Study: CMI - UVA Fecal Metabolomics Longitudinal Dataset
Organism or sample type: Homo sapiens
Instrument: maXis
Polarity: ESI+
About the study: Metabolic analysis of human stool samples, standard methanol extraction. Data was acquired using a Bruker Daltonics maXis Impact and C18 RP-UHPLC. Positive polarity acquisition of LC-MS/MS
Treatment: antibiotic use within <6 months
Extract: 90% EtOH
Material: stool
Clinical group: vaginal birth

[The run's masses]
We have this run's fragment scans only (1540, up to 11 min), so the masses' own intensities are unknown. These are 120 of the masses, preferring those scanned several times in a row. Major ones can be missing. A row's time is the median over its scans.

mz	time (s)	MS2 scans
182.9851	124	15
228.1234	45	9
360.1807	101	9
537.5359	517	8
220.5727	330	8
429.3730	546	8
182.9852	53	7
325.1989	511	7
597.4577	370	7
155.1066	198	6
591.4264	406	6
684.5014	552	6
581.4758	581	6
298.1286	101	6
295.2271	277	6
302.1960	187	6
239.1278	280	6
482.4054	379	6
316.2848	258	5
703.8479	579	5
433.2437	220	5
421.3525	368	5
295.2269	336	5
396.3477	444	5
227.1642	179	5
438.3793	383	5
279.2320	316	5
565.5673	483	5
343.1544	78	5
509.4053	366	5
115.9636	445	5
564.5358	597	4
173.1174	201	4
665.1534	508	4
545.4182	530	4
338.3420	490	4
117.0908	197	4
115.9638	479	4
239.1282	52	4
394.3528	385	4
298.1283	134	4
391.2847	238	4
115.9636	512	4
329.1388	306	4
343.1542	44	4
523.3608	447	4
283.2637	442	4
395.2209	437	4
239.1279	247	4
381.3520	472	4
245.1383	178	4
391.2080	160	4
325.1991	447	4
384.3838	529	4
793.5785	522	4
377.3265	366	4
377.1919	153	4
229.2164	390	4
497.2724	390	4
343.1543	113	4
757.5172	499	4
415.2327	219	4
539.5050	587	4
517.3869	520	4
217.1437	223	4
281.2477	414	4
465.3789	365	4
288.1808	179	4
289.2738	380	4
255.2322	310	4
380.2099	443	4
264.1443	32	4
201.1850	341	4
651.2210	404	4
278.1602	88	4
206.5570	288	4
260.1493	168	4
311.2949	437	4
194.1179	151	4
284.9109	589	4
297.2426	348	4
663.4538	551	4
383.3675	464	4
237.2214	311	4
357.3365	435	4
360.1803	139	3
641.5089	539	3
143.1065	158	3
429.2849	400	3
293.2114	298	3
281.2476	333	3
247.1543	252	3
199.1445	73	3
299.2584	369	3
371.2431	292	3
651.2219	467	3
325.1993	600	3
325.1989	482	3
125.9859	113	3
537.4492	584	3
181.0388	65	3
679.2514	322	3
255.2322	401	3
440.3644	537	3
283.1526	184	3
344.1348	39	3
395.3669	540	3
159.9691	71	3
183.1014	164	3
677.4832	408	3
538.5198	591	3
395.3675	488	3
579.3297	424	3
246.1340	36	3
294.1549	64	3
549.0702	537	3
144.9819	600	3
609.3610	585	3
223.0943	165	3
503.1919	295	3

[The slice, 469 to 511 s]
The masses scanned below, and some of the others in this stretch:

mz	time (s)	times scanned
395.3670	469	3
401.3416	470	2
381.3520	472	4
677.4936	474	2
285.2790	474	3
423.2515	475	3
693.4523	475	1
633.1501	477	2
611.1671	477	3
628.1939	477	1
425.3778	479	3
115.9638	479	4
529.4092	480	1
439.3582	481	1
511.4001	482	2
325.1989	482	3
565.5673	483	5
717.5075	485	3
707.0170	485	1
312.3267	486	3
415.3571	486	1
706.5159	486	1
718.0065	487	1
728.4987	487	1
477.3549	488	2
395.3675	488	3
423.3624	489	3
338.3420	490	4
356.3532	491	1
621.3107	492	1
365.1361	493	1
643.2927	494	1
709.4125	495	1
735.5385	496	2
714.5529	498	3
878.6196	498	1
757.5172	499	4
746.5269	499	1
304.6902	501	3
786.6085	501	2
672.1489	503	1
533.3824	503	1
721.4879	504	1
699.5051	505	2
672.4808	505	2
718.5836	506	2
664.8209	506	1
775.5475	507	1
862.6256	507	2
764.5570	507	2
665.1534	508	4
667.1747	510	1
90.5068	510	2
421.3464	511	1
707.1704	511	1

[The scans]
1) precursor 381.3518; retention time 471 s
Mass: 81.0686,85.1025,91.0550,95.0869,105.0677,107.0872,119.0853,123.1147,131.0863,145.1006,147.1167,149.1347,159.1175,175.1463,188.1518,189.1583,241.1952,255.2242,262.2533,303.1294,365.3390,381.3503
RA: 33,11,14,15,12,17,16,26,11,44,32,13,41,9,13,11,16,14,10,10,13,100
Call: Ion formula probably C28H45+. This scan alone may not settle the call.

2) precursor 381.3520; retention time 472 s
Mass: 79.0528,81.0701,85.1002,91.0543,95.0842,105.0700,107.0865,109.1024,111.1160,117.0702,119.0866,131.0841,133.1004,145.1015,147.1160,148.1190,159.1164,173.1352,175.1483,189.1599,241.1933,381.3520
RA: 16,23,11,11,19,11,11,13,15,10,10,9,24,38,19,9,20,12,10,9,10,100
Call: The ion is C28H45+. Confidence 0.97. Likely class: Steroids and steroid derivatives.
Peak formulas, by exact mass: 381.3520 C28H45+ precursor | 175.1483 C13H19+ | 159.1164 C12H15+ | 147.1160 C11H15+ | 145.1015 C11H13+ | 133.1004 C10H13+ | 117.0702 C9H9+ | 111.1160 C8H15+ | 105.0700 C8H9+ | 91.0543 C7H7+ | 85.1002 C6H13+ | 81.0701 C6H9+

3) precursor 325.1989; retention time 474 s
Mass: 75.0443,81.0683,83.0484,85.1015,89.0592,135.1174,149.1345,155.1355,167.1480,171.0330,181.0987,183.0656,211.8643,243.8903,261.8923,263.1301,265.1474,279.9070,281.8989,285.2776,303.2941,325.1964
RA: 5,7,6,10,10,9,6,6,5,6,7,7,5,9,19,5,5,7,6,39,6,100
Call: Small ions: 89.0592 C4H9O2+, 85.1015 C6H13+, 75.0443 C3H7O2+. Formula: undetermined. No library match.

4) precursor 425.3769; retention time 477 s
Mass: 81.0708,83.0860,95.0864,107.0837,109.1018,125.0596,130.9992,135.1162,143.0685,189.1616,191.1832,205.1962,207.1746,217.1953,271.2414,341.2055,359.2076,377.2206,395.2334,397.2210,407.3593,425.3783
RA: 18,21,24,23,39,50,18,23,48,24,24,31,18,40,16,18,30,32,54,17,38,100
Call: The ion is C30H49O+. This scan alone may not settle the call. Some main peaks are unassigned, so the spectrum may be mixed.

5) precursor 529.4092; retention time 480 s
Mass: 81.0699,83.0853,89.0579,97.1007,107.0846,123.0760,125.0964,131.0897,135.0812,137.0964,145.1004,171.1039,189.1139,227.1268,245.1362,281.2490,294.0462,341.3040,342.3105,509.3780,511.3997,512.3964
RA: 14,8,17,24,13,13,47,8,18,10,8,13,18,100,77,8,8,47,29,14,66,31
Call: Ion formula probably C30H57O7+. Confidence 0.53.
Peak formulas, by exact mass: 511.3997 C30H55O6+ (H2O lost) | 341.3040 C21H41O3+ | 227.1268 C12H19O4+ | 145.1004 C11H13+ | 137.0964 C9H13O+ | 135.0812 C9H11O+ | 125.0964 C8H13O+ | 107.0846 C8H11+ | 97.1007 C7H13+ | 83.0853 C6H11+ | 81.0699 C6H9+

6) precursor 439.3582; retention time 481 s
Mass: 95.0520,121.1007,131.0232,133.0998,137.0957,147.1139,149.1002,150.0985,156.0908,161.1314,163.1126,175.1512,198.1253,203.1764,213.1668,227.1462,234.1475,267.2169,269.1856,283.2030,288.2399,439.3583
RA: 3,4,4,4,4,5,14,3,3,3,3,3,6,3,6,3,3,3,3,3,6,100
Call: Ion formula probably C30H47O2+. This scan alone may not settle the call.

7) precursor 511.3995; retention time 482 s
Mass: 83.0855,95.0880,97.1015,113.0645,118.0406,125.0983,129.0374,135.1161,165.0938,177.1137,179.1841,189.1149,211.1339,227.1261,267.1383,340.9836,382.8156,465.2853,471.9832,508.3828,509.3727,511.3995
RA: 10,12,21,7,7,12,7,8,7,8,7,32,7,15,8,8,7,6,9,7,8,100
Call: Small ions: 135.1161 C10H15+, 97.1015 C7H13+, 83.0855 C6H11+. Formula: undetermined. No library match.

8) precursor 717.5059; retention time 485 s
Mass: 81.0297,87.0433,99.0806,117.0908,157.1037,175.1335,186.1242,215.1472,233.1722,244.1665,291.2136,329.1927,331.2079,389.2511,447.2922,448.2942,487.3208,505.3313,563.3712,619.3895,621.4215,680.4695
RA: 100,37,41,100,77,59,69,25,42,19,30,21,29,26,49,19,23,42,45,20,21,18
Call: Small ions: 117.0908 C6H13O2+, 99.0806 C6H11O+. Formula: undetermined. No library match.

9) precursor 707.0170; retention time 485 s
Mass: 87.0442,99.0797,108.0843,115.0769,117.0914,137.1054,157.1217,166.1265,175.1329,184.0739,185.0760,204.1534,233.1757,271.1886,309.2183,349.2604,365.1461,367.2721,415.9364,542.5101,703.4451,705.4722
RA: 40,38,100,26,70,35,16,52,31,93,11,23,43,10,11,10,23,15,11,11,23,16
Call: Small ions: 157.1217 C9H17O2+, 87.0442 C4H7O2+. Formula: undetermined. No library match.

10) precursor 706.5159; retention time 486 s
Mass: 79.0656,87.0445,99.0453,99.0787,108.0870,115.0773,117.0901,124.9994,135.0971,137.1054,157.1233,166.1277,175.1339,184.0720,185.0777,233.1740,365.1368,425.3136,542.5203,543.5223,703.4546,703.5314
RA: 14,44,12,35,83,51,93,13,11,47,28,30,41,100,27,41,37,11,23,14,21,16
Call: Formula: undetermined. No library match.

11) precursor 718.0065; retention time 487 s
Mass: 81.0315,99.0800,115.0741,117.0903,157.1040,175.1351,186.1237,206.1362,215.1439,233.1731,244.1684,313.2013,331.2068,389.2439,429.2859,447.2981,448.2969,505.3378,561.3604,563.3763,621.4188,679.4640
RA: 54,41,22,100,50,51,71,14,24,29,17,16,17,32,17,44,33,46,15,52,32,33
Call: Small ions: 99.0800 C6H11O+. Formula: undetermined. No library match.

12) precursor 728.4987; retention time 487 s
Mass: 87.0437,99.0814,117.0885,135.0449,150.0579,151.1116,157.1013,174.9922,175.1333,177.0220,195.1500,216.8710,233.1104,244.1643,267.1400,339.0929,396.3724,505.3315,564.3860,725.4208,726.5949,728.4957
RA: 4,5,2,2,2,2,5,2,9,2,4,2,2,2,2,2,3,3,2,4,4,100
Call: Small ions: 157.1013 C12H13+, 151.1116 C10H15O+, 87.0437 C4H7O2+. Formula: undetermined. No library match.

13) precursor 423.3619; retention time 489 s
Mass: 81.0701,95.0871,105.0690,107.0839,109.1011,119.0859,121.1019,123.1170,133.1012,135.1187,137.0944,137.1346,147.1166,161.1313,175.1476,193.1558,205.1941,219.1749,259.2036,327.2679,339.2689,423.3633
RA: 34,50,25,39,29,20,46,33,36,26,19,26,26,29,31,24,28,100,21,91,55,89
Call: The ion is C30H47O+. Confidence 1.00.
Peak formulas, by exact mass: 423.3633 C30H47O+ precursor | 327.2679 C23H35O+ (C7H12 lost) | 219.1749 C15H23O+ | 205.1941 C15H25+ | 175.1476 C13H19+ | 161.1313 C12H17+ | 147.1166 C11H15+ | 133.1012 C10H13+ | 123.1170 C9H15+ | 121.1019 C9H13+ | 119.0859 C9H11+ | 109.1011 C8H13+ | 105.0690 C8H9+ | 81.0701 C6H9+

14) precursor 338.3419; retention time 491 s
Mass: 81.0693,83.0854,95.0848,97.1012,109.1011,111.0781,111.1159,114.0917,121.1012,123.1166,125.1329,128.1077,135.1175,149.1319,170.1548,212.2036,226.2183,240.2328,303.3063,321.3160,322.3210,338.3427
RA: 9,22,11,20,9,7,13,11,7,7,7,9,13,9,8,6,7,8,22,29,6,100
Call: The ion is C22H44NO+. Confidence 1.00. Likely class: Fatty Acyls.
Peak formulas, by exact mass: 338.3427 C22H44NO+ precursor | 149.1319 C11H17+ | 135.1175 C10H15+ | 128.1077 C7H14NO+ | 125.1329 C9H17+ | 123.1166 C9H15+ | 121.1012 C9H13+ | 114.0917 C6H12NO+ | 111.1159 C8H15+ | 109.1011 C8H13+ | 97.1012 C7H13+ | 95.0848 C7H11+ | 83.0854 C6H11+ | 81.0693 C6H9+

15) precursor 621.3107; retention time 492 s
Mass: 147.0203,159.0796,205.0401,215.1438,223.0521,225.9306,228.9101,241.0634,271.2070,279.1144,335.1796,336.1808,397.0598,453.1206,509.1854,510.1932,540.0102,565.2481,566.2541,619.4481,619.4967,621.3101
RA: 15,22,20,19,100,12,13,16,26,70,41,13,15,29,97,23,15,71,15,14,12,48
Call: Likely formula C33H50O7P2 ([M+H]+, ion C33H51O7P2+). Confidence 0.92.
Candidates for C33H50O7P2 [M+H]+, with the chance of each: CC(C)(C)c1ccc(OP2OCC3(CO2)COP(=O)(Oc2ccc(C(C)(C)C)cc2C(C)(C)C)OC3)c(C(C)(C)C)c1: 0.11 | other: 0.89
Peak formulas, by exact mass: 621.3101 C33H51O7P2+ precursor | 565.2481 C29H43O7P2+ (C4H8 lost) | 510.1932 C25H36O7P2+• | 509.1854 C25H35O7P2+ | 453.1206 C21H27O7P2+ | 397.0598 C17H19O7P2+ | 335.1796 C26H23+ | 279.1144 C15H20O3P+ | 223.0521 C11H12O3P+ | 159.0796 C11H11O+ | 147.0203 C5H8O3P+

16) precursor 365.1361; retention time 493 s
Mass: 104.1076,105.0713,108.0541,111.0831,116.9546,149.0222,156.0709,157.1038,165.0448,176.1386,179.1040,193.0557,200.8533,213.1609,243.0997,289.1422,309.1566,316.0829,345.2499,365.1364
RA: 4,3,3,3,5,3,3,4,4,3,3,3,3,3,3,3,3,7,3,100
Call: Ion formula probably C20H22NaO5+. Another ion of the same compound would help confirm this.

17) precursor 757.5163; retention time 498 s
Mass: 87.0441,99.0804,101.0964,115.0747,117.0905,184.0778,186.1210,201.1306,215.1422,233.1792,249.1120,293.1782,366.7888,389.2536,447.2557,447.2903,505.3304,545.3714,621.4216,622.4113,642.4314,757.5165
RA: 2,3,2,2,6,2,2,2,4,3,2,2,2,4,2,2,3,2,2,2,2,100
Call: Small ions: 117.0905 C6H13O2+, 115.0747 C6H11O2+, 101.0964 C6H13O+, 99.0804 C6H11O+, 87.0441 C4H7O2+. Formula: undetermined. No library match.

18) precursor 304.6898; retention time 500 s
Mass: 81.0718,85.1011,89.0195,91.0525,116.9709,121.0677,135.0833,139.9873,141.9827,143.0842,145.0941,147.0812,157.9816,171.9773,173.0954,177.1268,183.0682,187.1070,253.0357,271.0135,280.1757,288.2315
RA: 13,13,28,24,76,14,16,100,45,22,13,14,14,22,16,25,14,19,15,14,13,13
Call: Small ions: 85.1011 C6H13+. Formula: undetermined. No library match.

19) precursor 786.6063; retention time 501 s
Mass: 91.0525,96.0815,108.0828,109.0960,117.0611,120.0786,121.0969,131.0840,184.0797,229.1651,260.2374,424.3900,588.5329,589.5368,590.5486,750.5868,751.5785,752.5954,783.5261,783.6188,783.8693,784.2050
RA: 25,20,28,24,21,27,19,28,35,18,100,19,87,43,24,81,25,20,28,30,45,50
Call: Small ions: 121.0969 C4H13N2O2+. Formula: undetermined. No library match.

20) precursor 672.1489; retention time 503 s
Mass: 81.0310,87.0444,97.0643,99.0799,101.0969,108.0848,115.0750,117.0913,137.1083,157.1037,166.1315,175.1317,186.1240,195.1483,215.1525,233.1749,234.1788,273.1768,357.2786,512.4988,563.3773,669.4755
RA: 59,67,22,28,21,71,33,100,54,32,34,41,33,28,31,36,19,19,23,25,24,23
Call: Small ions: 115.0750 C6H11O2+, 99.0799 C6H11O+, 97.0643 C6H9O+. Formula: undetermined. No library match.

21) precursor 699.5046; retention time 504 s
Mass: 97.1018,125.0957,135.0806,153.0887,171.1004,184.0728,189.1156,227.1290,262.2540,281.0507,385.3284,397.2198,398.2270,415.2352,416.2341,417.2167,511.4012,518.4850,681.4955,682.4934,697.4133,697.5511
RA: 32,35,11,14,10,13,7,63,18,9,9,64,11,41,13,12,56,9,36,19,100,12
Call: Ion formula probably C39H71O10+. This scan alone may not settle the call.

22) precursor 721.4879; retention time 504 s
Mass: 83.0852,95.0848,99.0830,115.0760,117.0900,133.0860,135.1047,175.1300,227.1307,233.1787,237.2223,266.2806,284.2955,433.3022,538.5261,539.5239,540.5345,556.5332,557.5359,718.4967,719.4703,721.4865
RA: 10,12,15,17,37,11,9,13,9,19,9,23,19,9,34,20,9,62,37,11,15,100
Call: Ion formula probably C39H70NaO10+. Another ion of the same compound would help confirm this. Some main peaks are unassigned, so the spectrum may be mixed.

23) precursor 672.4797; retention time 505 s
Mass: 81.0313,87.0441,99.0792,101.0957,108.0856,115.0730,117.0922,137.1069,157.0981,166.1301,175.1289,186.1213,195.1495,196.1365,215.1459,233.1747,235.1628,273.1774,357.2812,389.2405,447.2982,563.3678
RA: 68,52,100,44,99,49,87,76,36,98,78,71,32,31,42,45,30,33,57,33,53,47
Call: Small ions: 137.1069 C8H13N2+, 101.0957 C6H13O+, 87.0441 C4H7O2+. Formula: undetermined. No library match.

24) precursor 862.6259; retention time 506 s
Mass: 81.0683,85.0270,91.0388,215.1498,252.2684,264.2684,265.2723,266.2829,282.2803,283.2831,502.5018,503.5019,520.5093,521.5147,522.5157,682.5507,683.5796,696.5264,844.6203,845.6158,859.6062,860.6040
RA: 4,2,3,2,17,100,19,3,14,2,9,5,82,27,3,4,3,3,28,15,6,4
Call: Hex2Cer 18:1;O2/16:0, C46H87NO13, [M+H]+ (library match). Double-bond positions are not determined. (dihexosylceramide).
Peak formulas, by exact mass: 520.5093 C34H66NO2+ | 266.2829 C18H36N+ | 264.2684 C18H34N+ | 252.2684 C17H34N+ | 91.0388 C3H7O3+

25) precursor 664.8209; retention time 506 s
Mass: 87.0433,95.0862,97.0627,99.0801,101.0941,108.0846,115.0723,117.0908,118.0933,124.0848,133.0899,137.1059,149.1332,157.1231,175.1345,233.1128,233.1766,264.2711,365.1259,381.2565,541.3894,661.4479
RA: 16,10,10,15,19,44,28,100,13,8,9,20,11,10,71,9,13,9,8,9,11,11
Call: Small ions: 117.0908 C6H13O2+, 99.0801 C6H11O+. Formula: undetermined. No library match.

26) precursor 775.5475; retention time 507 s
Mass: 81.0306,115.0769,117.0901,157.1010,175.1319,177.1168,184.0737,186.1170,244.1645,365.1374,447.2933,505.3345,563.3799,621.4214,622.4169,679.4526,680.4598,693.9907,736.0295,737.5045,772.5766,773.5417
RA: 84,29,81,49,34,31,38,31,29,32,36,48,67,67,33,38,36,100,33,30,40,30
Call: Small ions: 157.1010 C12H13+. Formula: undetermined. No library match.

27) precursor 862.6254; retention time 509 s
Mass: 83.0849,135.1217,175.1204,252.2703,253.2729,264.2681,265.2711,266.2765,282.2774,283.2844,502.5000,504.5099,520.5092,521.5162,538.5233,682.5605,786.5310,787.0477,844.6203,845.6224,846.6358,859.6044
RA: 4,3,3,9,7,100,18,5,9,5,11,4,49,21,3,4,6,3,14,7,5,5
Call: A weak lead: Hex2Cer 34:1;O2, C46H87NO13, [M+H]+. Confidence 0.68.
Peak formulas, by exact mass: 520.5092 C34H66NO2+ | 264.2681 C18H34N+ | 83.0849 C6H11+

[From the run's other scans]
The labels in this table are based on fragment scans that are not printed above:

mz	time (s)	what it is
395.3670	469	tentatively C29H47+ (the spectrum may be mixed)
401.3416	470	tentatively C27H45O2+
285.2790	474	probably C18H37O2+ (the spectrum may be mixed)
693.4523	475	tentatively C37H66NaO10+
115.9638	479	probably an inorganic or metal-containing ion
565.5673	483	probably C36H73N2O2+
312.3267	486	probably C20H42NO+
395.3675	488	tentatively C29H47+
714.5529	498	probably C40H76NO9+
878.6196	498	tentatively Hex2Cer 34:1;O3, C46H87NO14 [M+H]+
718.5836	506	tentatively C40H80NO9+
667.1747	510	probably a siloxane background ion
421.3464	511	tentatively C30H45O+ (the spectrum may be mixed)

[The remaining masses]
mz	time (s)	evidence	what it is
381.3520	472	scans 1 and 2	tentatively C28H45+
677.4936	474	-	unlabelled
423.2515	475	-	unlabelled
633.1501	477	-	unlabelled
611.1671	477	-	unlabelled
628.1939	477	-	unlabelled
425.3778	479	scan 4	probably C30H49O+ (the spectrum may be mixed)
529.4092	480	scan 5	tentatively C30H57O7+
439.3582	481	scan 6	tentatively C30H47O2+
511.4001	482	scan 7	unlabelled
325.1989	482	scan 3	unlabelled
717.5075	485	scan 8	unlabelled
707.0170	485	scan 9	unlabelled
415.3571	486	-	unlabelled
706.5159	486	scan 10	unlabelled
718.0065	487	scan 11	unlabelled
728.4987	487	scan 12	unlabelled
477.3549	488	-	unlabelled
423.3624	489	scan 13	C30H47O+
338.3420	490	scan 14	C22H44NO+
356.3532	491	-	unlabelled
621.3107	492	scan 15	probably C33H50O7P2 [M+H]+
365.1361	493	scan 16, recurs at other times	tentatively C20H22NaO5+ (perhaps background, or a peak's tail)
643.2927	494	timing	probably [M+Na]+ of the molecule that gives 621.3107 (C33H50O7P2)
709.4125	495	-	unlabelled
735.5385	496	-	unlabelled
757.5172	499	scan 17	unlabelled
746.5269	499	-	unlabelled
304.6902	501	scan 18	unlabelled
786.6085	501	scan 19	unlabelled
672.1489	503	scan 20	unlabelled
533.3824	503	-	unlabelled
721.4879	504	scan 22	tentatively C39H70NaO10+ (the spectrum may be mixed)
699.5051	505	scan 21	tentatively C39H71O10+
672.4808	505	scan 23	unlabelled
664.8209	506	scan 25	unlabelled
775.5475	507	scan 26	unlabelled
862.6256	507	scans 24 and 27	putatively Hex2Cer 18:1;O2/16:0, C46H87NO13 [M+H]+
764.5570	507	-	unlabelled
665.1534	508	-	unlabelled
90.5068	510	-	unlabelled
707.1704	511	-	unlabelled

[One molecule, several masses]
- At 492 s, 2 masses probably come from one molecule, C33H50O7P2: 621.3107 [M+H]+ and 643.2927 [M+Na]+.